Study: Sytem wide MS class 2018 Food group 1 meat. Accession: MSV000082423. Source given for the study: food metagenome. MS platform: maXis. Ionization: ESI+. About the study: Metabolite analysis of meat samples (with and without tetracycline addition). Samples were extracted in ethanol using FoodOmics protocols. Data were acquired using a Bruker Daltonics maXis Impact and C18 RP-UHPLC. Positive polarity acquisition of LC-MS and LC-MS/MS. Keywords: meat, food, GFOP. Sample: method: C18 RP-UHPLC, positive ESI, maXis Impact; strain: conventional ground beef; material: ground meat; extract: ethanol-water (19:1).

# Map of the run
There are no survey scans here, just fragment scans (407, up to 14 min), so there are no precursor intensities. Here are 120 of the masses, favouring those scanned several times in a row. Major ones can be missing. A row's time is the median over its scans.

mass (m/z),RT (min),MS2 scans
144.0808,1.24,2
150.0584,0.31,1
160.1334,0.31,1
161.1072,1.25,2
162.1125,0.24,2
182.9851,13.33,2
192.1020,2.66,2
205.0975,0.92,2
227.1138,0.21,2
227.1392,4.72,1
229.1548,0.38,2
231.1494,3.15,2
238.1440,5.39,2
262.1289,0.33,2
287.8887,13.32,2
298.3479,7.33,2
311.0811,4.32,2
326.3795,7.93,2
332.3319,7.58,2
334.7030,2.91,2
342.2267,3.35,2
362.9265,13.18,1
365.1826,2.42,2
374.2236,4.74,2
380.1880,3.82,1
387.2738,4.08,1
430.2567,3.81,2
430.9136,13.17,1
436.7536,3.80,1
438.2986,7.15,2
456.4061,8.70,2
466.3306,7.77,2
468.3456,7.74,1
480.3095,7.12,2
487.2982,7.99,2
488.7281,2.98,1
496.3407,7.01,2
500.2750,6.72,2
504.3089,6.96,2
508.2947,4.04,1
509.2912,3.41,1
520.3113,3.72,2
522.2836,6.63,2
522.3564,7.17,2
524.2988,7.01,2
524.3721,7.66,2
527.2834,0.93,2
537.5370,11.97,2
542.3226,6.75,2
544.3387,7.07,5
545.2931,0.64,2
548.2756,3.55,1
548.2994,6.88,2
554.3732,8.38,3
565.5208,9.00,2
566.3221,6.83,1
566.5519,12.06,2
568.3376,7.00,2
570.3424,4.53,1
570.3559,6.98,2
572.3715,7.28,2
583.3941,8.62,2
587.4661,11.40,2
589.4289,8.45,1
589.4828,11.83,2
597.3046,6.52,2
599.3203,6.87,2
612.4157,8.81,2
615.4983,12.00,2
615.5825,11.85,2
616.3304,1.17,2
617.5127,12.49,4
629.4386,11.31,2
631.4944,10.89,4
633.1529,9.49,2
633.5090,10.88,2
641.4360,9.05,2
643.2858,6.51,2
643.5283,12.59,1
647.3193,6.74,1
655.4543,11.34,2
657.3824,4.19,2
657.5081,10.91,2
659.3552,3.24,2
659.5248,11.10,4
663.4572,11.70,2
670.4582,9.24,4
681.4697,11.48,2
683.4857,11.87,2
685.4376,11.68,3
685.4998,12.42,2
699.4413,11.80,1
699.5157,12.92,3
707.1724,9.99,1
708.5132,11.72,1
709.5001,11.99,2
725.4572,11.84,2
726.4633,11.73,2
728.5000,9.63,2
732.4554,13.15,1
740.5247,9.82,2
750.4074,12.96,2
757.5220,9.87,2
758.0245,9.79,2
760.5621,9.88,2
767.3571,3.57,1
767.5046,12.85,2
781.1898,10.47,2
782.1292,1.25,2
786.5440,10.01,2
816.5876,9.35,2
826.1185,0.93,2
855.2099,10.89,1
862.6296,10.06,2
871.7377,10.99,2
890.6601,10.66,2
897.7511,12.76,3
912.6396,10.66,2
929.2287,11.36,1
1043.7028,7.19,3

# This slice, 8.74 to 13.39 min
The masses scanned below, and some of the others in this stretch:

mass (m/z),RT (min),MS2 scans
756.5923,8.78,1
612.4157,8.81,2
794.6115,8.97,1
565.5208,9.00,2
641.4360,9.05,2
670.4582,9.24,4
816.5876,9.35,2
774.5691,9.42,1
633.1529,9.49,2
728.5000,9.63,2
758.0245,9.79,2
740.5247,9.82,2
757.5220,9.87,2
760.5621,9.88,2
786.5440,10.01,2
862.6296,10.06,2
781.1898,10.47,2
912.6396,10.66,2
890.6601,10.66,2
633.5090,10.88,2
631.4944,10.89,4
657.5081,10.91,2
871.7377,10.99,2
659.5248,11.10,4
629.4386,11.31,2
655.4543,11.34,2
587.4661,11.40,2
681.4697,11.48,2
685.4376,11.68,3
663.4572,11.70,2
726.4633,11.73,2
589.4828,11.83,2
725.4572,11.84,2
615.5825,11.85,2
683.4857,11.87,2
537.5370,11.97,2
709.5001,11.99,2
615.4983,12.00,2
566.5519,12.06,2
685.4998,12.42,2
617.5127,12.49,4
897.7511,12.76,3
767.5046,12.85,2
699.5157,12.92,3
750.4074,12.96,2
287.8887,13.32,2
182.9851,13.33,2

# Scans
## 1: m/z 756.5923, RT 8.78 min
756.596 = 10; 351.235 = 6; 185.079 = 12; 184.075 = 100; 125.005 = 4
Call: Ion formula C43H83NO7P+; adduct and structure open. A better scan would help confirm this.

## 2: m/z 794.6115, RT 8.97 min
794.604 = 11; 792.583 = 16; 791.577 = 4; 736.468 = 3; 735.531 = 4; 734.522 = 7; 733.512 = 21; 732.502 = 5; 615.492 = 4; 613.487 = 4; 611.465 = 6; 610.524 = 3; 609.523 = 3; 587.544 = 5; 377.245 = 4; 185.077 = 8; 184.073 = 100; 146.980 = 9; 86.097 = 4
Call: Tentative composition C46H85NO7P+. (p = 0.63). Class: Glycerophospholipids.
Peaks:
184.073 = C5H15NO4P+
615.492 = C39H68O3P+
735.531 = C43H76O7P+ loss of C3H9N
794.604 = C46H85NO7P+ precursor

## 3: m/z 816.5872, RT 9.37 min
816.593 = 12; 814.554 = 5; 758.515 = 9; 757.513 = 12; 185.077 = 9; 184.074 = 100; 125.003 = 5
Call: Tentative composition C46H84NNaO7P+. (p = 0.85). Class: Glycerophospholipids.
Peaks:
757.513 = C43H75NaO7P+ loss of C3H9N
816.593 = C46H84NNaO7P+ precursor

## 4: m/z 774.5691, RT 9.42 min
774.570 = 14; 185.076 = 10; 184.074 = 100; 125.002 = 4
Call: Likely formula C42H80NO9P ([M+H]+, ion C42H81NO9P+). (p = 0.95).
Peaks:
184.074 = C5H15NO4P+
774.570 = C42H81NO9P+ precursor

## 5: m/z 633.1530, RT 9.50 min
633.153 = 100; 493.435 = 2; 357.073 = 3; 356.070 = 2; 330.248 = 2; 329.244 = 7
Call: Likely siloxane background ion. A better scan would help confirm this. (p = 0.93)

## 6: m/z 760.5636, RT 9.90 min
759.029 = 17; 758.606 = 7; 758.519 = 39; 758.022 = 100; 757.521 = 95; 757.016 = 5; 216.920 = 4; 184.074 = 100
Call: Tentative composition C43H80NNaO6P+. This ion alone may not settle the call. Some main peaks are unassigned, so the spectrum may be mixed.

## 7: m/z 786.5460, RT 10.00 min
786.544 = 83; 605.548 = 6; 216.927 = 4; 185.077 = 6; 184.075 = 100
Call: Tentative composition C46H77NO7P+. A better scan would help confirm this.

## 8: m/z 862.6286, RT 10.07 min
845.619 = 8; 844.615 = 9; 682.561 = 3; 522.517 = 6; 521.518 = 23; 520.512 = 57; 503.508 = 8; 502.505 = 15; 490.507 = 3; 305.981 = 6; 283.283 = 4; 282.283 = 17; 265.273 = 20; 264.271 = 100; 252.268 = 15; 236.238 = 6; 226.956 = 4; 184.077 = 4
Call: Ion formula C46H88NO13+; adduct and structure open. A better scan would help confirm this.

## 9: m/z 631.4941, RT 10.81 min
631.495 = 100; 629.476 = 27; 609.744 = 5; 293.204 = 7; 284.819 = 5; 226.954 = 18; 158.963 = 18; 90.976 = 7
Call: Tentative composition C37H68NaO6+. A better scan would help confirm this.

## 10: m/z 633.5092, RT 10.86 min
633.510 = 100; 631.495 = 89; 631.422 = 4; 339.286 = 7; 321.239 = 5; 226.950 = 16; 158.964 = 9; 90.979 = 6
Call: Tentative composition C37H70NaO6+.

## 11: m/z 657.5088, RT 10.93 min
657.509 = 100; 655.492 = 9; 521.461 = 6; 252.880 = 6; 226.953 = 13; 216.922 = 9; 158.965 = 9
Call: Ion formula C39H70NaO6+; adduct and structure open. A better scan would help confirm this.

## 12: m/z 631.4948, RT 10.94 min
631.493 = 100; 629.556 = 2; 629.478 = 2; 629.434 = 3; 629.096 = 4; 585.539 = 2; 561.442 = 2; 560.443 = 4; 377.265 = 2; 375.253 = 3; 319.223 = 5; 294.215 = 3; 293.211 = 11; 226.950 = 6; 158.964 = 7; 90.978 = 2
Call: Ion formula C37H68NaO6+; adduct and structure open. A better scan would help confirm this.

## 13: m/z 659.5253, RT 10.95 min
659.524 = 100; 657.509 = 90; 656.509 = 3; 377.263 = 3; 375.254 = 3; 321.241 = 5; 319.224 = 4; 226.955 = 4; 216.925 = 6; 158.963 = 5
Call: Ion formula C39H72NaO6+; adduct and structure open.

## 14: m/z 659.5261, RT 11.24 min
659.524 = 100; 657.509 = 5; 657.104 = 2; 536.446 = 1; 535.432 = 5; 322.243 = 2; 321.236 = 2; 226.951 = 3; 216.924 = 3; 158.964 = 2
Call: Ion formula C39H72NaO6+; adduct and structure open. A better scan would help confirm this.

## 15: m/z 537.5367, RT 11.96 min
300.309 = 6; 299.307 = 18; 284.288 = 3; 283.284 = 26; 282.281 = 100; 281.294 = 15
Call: [M+H]+ of C34H68N2O2; a weak lead is N-[2-(hexadecanoylamino)ethyl]hexadecanamide, CCCCCCCCCCCCCCCC(=O)NCCNC(=O)CCCCCCCCCCCCCCC or something close to it. (p = 0.68). Class: Fatty Acyls.
Peaks:
282.281 = C18H36NO+
299.307 = C18H39N2O+

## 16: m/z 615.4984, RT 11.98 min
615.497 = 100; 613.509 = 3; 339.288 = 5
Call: Tentative composition C37H68NaO5+.
Peaks:
339.288 = C19H40NaO3+
615.497 = C37H68NaO5+ precursor

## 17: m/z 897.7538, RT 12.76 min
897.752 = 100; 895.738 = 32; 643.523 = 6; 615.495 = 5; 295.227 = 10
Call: Ion formula C55H102NaO7+; adduct and structure open. A better scan would help confirm this.

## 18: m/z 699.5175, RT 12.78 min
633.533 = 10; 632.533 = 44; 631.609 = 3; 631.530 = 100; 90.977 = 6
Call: Likely inorganic or metal-containing ion. (p = 0.80)

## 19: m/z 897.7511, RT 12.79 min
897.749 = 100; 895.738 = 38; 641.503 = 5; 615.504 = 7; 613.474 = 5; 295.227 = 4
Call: Ion formula C55H102NaO7+; adduct and structure open. A better scan would help confirm this.

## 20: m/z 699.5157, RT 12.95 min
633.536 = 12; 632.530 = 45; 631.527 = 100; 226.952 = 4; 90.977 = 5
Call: Likely inorganic or metal-containing ion. (p = 0.80)

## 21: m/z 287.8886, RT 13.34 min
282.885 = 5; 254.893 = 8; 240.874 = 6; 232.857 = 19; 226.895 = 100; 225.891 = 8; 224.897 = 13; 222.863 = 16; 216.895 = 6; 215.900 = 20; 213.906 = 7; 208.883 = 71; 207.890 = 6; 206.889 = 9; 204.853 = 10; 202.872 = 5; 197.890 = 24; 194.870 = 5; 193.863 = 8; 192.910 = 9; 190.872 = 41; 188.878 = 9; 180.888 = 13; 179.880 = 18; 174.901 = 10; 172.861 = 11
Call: Likely inorganic or metal-containing ion. (p = 0.80)

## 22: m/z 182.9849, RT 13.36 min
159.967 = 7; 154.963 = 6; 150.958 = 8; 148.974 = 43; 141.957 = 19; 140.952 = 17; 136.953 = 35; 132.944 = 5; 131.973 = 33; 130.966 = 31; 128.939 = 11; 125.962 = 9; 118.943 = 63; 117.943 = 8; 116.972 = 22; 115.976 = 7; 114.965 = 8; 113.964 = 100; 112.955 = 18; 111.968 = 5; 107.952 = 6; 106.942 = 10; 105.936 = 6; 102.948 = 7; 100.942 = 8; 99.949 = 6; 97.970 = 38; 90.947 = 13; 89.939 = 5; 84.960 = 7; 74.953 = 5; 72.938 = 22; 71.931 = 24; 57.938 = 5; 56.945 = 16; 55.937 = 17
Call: Likely inorganic or metal-containing ion. (p = 0.80)

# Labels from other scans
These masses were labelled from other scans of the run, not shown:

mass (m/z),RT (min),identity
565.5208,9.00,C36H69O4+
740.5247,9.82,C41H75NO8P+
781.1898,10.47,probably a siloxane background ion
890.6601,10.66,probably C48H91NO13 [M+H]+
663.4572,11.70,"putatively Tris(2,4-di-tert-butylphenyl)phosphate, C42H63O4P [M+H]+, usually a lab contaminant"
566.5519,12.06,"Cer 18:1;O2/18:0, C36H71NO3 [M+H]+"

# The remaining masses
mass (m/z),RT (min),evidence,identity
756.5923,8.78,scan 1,probably C43H83NO7P+
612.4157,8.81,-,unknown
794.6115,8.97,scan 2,tentatively C46H85NO7P+
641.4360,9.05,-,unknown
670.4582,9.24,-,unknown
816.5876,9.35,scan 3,tentatively C46H84NNaO7P+
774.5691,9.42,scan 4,probably C42H80NO9P [M+H]+
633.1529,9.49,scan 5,probably a siloxane background ion
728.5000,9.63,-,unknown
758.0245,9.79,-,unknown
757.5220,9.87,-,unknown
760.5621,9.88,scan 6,tentatively C43H80NNaO6P+ (the spectrum may be mixed)
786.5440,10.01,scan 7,tentatively C46H77NO7P+
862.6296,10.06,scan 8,probably C46H88NO13+
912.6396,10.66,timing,probably [M+Na]+ of the molecule that gives 890.6601 (C48H91NO13)
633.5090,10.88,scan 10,tentatively C37H70NaO6+
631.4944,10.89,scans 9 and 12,tentatively C37H68NaO6+
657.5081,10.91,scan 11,probably C39H70NaO6+
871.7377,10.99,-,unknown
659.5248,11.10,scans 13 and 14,probably C39H72NaO6+
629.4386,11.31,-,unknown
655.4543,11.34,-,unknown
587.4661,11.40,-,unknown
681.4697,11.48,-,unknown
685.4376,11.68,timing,"probably [M+Na]+ of the molecule that gives 663.4572 (putatively Tris(2,4-di-tert-butylphenyl)phosphate), usually a lab contaminant"
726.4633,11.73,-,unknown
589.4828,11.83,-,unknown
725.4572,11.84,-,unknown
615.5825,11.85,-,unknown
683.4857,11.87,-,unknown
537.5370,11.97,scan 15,"tentatively N-[2-(hexadecanoylamino)ethyl]hexadecanamide or an isomer, C34H68N2O2 [M+H]+, usually a lab contaminant"
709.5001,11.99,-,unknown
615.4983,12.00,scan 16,tentatively C37H68NaO5+
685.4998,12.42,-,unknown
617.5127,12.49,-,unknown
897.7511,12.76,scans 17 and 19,probably C55H102NaO7+
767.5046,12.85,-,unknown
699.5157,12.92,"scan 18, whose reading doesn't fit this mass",unknown
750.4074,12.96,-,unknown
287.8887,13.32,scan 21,probably an inorganic or metal-containing ion
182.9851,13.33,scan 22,probably an inorganic or metal-containing ion

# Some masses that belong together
- At 10.66 min, 2 masses probably come from one molecule, C48H91NO13: 890.6601 [M+H]+ and 912.6396 [M+Na]+.
- At 11.70 min, 2 masses probably come from one molecule, putatively Tris(2,4-di-tert-butylphenyl)phosphate (C42H63O4P), usually a lab contaminant: 663.4572 [M+H]+ and 685.4376 [M+Na]+.